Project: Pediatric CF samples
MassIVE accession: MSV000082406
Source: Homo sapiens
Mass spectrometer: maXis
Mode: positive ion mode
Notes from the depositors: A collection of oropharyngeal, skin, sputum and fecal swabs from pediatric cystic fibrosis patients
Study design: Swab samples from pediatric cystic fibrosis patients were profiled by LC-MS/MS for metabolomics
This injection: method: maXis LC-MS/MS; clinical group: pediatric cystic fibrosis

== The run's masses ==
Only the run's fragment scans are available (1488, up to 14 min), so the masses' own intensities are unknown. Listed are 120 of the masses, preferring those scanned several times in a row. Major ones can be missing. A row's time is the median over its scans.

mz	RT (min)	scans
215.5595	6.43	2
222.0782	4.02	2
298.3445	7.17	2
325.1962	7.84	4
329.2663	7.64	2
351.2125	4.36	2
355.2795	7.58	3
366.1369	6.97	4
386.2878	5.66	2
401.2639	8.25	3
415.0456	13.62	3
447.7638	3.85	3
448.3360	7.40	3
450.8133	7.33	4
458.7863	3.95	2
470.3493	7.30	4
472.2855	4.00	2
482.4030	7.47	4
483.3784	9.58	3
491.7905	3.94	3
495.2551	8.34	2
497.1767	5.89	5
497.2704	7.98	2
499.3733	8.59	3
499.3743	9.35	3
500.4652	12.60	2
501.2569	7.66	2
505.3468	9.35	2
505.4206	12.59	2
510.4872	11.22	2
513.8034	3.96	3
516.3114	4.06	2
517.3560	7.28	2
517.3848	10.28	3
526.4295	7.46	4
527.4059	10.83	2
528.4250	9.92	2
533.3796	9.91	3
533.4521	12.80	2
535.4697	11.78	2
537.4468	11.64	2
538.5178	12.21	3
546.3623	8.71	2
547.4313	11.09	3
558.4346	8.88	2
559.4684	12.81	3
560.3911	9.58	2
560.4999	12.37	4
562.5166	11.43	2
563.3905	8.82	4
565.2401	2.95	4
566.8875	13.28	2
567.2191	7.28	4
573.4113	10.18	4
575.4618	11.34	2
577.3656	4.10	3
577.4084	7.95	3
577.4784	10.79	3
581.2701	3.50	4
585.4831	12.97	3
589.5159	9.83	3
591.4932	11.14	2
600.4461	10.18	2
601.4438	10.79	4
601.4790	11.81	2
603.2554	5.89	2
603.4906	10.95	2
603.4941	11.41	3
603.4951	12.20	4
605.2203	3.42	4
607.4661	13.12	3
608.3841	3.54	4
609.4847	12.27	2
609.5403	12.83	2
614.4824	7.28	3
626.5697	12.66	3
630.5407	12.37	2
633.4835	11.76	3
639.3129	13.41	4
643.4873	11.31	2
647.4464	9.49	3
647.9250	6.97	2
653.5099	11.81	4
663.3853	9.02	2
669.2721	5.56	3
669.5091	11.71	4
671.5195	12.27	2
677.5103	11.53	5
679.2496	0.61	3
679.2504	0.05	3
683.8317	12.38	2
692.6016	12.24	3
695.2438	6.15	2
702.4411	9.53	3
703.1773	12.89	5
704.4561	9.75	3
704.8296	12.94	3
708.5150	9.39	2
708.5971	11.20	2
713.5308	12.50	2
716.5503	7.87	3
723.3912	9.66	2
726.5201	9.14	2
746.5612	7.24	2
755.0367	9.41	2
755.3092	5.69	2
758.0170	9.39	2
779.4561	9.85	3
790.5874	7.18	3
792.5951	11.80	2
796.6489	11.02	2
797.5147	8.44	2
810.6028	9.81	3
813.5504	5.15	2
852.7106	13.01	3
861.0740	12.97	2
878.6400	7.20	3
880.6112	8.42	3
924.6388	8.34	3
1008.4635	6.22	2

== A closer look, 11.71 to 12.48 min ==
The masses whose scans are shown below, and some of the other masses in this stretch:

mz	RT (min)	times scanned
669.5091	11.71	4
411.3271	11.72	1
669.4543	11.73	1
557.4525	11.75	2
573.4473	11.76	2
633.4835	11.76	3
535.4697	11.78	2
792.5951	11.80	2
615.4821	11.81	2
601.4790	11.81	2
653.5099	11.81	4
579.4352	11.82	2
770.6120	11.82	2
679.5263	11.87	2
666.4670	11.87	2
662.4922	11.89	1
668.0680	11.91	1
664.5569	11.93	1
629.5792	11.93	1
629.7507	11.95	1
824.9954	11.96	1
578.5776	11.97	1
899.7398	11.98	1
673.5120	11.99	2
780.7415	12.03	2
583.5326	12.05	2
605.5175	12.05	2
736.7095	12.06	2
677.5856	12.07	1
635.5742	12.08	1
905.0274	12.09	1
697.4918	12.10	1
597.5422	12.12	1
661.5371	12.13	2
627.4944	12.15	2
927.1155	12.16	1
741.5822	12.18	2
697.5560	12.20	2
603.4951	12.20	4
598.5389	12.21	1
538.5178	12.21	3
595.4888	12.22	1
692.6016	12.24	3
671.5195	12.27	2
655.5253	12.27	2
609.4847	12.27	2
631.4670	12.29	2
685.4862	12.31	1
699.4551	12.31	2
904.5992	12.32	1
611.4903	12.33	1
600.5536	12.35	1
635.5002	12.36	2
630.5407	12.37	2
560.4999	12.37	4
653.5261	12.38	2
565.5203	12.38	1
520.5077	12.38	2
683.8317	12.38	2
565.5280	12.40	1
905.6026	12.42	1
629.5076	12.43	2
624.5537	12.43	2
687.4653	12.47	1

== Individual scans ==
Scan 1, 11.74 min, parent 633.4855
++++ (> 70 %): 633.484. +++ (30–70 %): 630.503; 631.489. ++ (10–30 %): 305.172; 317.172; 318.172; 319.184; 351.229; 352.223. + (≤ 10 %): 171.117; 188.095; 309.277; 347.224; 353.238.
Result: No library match. Formula: undetermined. Fragments with one fitting formula: 171.117 C13H15+.

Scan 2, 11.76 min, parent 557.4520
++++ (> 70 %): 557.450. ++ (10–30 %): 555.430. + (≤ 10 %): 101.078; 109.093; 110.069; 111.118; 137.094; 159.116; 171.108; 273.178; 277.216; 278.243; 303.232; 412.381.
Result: Tentative composition C34H62NaO4+. This ion alone may not settle the call.

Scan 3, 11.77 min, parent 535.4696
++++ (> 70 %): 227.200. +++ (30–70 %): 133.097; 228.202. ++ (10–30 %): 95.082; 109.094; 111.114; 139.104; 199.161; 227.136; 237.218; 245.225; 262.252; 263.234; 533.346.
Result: Tentative composition C34H63O4+. A better scan would help confirm this. Much of the strong signal is not assigned to this ion.

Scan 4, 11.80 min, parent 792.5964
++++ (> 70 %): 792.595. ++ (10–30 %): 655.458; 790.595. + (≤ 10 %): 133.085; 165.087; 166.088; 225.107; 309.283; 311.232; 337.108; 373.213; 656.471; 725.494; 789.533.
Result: Composition C44H83NNaO9+; not identified further. This ion alone may not settle the call.

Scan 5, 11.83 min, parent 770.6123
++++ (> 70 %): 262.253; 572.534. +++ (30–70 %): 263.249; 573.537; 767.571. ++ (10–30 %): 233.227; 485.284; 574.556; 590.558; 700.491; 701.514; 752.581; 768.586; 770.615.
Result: Likely formula C44H83NO9 ([M+H]+, ion C44H84NO9+). Likely class: Sphingolipids.
Assigned peaks:
770.615 precursor
752.581 C44H80O9+•
574.556 C38H72NO2+ (loss of C6H12O7)
262.253 C18H32N+
233.227 C17H29+

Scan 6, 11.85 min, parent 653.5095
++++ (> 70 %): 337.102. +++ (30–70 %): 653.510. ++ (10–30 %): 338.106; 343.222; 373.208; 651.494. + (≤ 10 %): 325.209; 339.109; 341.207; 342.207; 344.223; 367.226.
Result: Tentative composition C37H74KO6+. This ion alone may not settle the call.

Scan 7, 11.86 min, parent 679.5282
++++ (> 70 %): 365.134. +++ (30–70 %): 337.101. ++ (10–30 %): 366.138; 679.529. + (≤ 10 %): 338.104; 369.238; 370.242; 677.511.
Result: Tentative composition C44H71O5+. This ion alone may not settle the call.

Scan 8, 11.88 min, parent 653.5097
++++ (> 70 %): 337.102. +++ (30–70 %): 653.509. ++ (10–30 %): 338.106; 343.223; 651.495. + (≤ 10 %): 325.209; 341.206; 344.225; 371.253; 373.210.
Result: Tentative composition C37H74KO6+. This ion alone may not settle the call.

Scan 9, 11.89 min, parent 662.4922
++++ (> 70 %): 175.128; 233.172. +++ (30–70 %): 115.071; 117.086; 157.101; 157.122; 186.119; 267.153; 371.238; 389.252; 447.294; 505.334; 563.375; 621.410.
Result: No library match. Formula: undetermined. Fragments with one fitting formula: 157.122 C9H17O2+, 157.101 C12H13+.

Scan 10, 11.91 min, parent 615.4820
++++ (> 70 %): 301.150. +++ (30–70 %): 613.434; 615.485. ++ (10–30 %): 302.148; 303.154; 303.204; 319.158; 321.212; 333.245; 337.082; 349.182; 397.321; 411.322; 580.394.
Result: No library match. Formula: undetermined.

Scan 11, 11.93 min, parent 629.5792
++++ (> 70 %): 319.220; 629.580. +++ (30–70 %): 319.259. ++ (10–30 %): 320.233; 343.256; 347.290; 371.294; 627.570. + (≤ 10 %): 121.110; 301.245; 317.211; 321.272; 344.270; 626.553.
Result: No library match. Ranked ion formulas (unconfirmed): C37H77N2O5+, score 0.13.

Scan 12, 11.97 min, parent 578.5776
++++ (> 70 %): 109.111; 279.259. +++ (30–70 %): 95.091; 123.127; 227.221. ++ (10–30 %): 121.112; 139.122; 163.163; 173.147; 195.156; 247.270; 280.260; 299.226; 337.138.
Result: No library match. Formula: undetermined. Fragments with one fitting formula: 139.122 C8H15N2+.

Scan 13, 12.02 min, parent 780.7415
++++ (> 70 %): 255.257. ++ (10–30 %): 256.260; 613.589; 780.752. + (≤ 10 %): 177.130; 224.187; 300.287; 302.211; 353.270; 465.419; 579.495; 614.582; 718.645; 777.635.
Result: Tentative composition C49H98NO5+.

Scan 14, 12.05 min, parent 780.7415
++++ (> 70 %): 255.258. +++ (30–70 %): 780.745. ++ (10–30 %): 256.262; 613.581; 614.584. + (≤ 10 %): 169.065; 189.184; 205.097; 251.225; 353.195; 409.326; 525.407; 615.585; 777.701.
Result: Tentative composition C49H98NO5+.

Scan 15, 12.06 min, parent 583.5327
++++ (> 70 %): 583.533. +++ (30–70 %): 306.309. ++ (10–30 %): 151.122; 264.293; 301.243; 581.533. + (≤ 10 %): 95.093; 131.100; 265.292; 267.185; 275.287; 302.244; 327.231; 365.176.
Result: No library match. Formula: undetermined. Fragments with one fitting formula: 151.122 C9H15N2+.

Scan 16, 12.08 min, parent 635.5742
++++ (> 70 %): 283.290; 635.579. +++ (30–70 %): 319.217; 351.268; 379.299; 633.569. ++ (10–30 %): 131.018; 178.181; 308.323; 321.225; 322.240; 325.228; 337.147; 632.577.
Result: Tentative composition C40H76NO4+. The selected precursor is its M+1 isotope peak.

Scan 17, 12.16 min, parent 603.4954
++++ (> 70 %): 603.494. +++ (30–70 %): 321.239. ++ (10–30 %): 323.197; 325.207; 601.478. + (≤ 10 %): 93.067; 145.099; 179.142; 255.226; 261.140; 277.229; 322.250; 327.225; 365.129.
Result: Tentative composition C36H68NaO5+. This ion alone may not settle the call.

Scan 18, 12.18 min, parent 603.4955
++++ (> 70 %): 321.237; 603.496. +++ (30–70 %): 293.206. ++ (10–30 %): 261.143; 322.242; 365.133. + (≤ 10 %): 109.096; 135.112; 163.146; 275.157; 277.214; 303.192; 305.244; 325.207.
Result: Tentative composition C36H68NaO5+. This ion alone may not settle the call.

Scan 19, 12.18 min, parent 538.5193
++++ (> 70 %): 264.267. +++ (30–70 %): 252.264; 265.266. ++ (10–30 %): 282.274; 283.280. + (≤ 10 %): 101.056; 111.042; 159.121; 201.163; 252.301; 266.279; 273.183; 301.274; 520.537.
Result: Tentative composition C34H68NO3+. A better scan would help confirm this.

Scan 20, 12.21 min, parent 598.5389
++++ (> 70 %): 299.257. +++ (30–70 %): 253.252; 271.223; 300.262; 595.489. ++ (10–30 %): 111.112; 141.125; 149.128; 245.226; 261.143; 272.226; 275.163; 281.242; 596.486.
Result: Likely formula C36H68O5 ([M+NH4]+, ion C36H72NO5+). Much of the strong signal is not assigned to this ion.

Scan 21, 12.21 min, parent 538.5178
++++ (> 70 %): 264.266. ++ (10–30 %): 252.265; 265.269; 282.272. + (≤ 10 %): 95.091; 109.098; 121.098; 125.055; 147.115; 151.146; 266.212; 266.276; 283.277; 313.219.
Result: Composition C34H68NO3+; not identified further. A better scan would help confirm this. Much of the strong signal is not assigned to this ion.

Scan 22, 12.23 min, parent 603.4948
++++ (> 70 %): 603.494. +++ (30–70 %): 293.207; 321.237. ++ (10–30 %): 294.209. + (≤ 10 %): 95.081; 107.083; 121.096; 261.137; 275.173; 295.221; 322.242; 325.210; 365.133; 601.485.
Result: Comes out with scan 20, and the two masses fit one molecule, C36H68O5, as [M+NH4]+ there and [M+Na]+ here. That would make the ion C36H68NaO5+.

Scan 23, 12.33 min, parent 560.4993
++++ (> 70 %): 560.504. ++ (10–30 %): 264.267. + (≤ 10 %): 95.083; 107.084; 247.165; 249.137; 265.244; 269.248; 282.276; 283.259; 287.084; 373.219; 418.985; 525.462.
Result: Tentative composition C36H66NO3+. A better scan would help confirm this.

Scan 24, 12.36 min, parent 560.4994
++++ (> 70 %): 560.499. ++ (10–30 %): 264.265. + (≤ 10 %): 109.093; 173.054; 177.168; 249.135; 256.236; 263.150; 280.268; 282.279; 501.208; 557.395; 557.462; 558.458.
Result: A weak lead: Cer 34:1;O2, C34H67NO3, [M+Na]+.

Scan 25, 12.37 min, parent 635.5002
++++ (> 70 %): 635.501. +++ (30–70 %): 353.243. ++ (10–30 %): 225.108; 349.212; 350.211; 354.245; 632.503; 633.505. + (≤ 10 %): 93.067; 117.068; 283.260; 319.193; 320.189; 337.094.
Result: Tentative composition C40H68NaO4+.

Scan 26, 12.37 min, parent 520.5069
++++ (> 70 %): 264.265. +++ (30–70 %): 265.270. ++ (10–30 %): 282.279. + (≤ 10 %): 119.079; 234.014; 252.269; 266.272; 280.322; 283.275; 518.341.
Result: Composition C34H66NO2+; not identified further. This ion alone may not settle the call. Much of the strong signal is not assigned to this ion.

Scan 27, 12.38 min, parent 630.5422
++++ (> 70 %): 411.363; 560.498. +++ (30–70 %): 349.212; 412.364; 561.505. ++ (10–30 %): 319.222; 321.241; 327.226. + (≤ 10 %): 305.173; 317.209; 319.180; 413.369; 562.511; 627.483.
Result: Composition C38H73NNaO4+; not identified further. This ion alone may not settle the call.
Assigned peaks:
560.498 C34H67NNaO3+ (loss of C4H6O)
319.222 C18H32NaO3+

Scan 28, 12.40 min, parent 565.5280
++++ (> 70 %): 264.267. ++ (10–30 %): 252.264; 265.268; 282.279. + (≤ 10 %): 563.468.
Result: Likely the lipid Cer 35:3;O2 (C35H65NO3, [M+NH4]+).
Assigned peaks:
282.279 C18H36NO+
264.267 C18H34N+

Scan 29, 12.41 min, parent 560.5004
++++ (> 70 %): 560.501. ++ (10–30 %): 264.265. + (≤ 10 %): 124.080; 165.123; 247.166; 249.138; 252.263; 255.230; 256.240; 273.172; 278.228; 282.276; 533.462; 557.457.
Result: A weak lead: Cer 34:1;O2, C34H67NO3, [M+Na]+.
Assigned peaks:
560.501 precursor
264.265 C16H35NNa+
255.230 C16H31O2+
247.166 C14H24NaO2+

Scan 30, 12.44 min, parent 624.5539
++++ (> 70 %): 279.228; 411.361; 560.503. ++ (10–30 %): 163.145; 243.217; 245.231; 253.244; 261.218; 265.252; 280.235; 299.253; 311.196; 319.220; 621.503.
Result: Tentative composition C38H74NO5+. A better scan would help confirm this. Much of the strong signal is not assigned to this ion.

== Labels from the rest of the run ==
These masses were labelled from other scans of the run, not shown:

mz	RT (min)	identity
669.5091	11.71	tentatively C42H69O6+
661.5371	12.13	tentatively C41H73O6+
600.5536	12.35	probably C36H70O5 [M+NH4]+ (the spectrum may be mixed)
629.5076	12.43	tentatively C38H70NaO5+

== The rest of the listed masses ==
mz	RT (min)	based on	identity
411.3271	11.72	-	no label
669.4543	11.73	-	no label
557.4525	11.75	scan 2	tentatively C34H62NaO4+
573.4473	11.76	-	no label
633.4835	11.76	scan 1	no label
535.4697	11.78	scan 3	tentatively C34H63O4+ (the spectrum may be mixed)
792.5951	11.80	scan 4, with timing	probably [M+Na]+ of the molecule that gives 770.6120 (C44H83NO9)
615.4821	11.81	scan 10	no label
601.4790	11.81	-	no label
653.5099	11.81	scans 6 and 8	tentatively C37H74KO6+
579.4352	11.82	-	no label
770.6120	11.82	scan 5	probably C44H83NO9 [M+H]+
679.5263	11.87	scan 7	tentatively C44H71O5+
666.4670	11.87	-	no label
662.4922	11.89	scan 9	no label
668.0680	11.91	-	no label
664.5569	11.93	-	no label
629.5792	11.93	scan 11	no label
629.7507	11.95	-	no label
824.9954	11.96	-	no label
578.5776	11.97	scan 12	no label
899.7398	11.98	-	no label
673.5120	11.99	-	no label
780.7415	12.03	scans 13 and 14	tentatively C49H98NO5+
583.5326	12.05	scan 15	no label
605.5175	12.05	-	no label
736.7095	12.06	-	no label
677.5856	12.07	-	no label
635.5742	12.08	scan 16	perhaps an isotope peak of C40H76NO4+
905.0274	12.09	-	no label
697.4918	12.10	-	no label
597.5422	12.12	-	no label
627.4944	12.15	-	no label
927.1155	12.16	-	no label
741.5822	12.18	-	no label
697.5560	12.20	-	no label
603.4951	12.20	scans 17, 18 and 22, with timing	probably [M+Na]+ of the molecule that gives 598.5389 (C36H68O5)
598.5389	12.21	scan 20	probably C36H68O5 [M+NH4]+ (the spectrum may be mixed)
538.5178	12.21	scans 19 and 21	tentatively C34H68NO3+
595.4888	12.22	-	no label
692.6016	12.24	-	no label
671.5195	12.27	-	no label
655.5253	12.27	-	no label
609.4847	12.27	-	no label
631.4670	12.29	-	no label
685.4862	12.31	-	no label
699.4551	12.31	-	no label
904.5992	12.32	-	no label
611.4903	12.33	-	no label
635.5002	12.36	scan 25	tentatively C40H68NaO4+
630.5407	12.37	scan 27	probably C38H73NNaO4+
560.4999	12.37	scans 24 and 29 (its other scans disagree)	tentatively Cer 34:1;O2, C34H67NO3 [M+Na]+
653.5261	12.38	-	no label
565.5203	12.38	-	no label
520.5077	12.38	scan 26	probably C34H66NO2+ (the spectrum may be mixed)
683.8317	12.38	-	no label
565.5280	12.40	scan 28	likely Cer 35:3;O2, C35H65NO3 [M+NH4]+
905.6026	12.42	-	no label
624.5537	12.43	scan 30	tentatively C38H74NO5+ (the spectrum may be mixed)
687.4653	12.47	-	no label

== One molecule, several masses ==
- At 11.82 min, 2 masses probably come from one molecule, C44H83NO9: 770.6120 [M+H]+ and 792.5951 [M+Na]+.
- At 12.21 min, 2 masses probably come from one molecule, C36H68O5: 598.5389 [M+NH4]+ and 603.4951 [M+Na]+.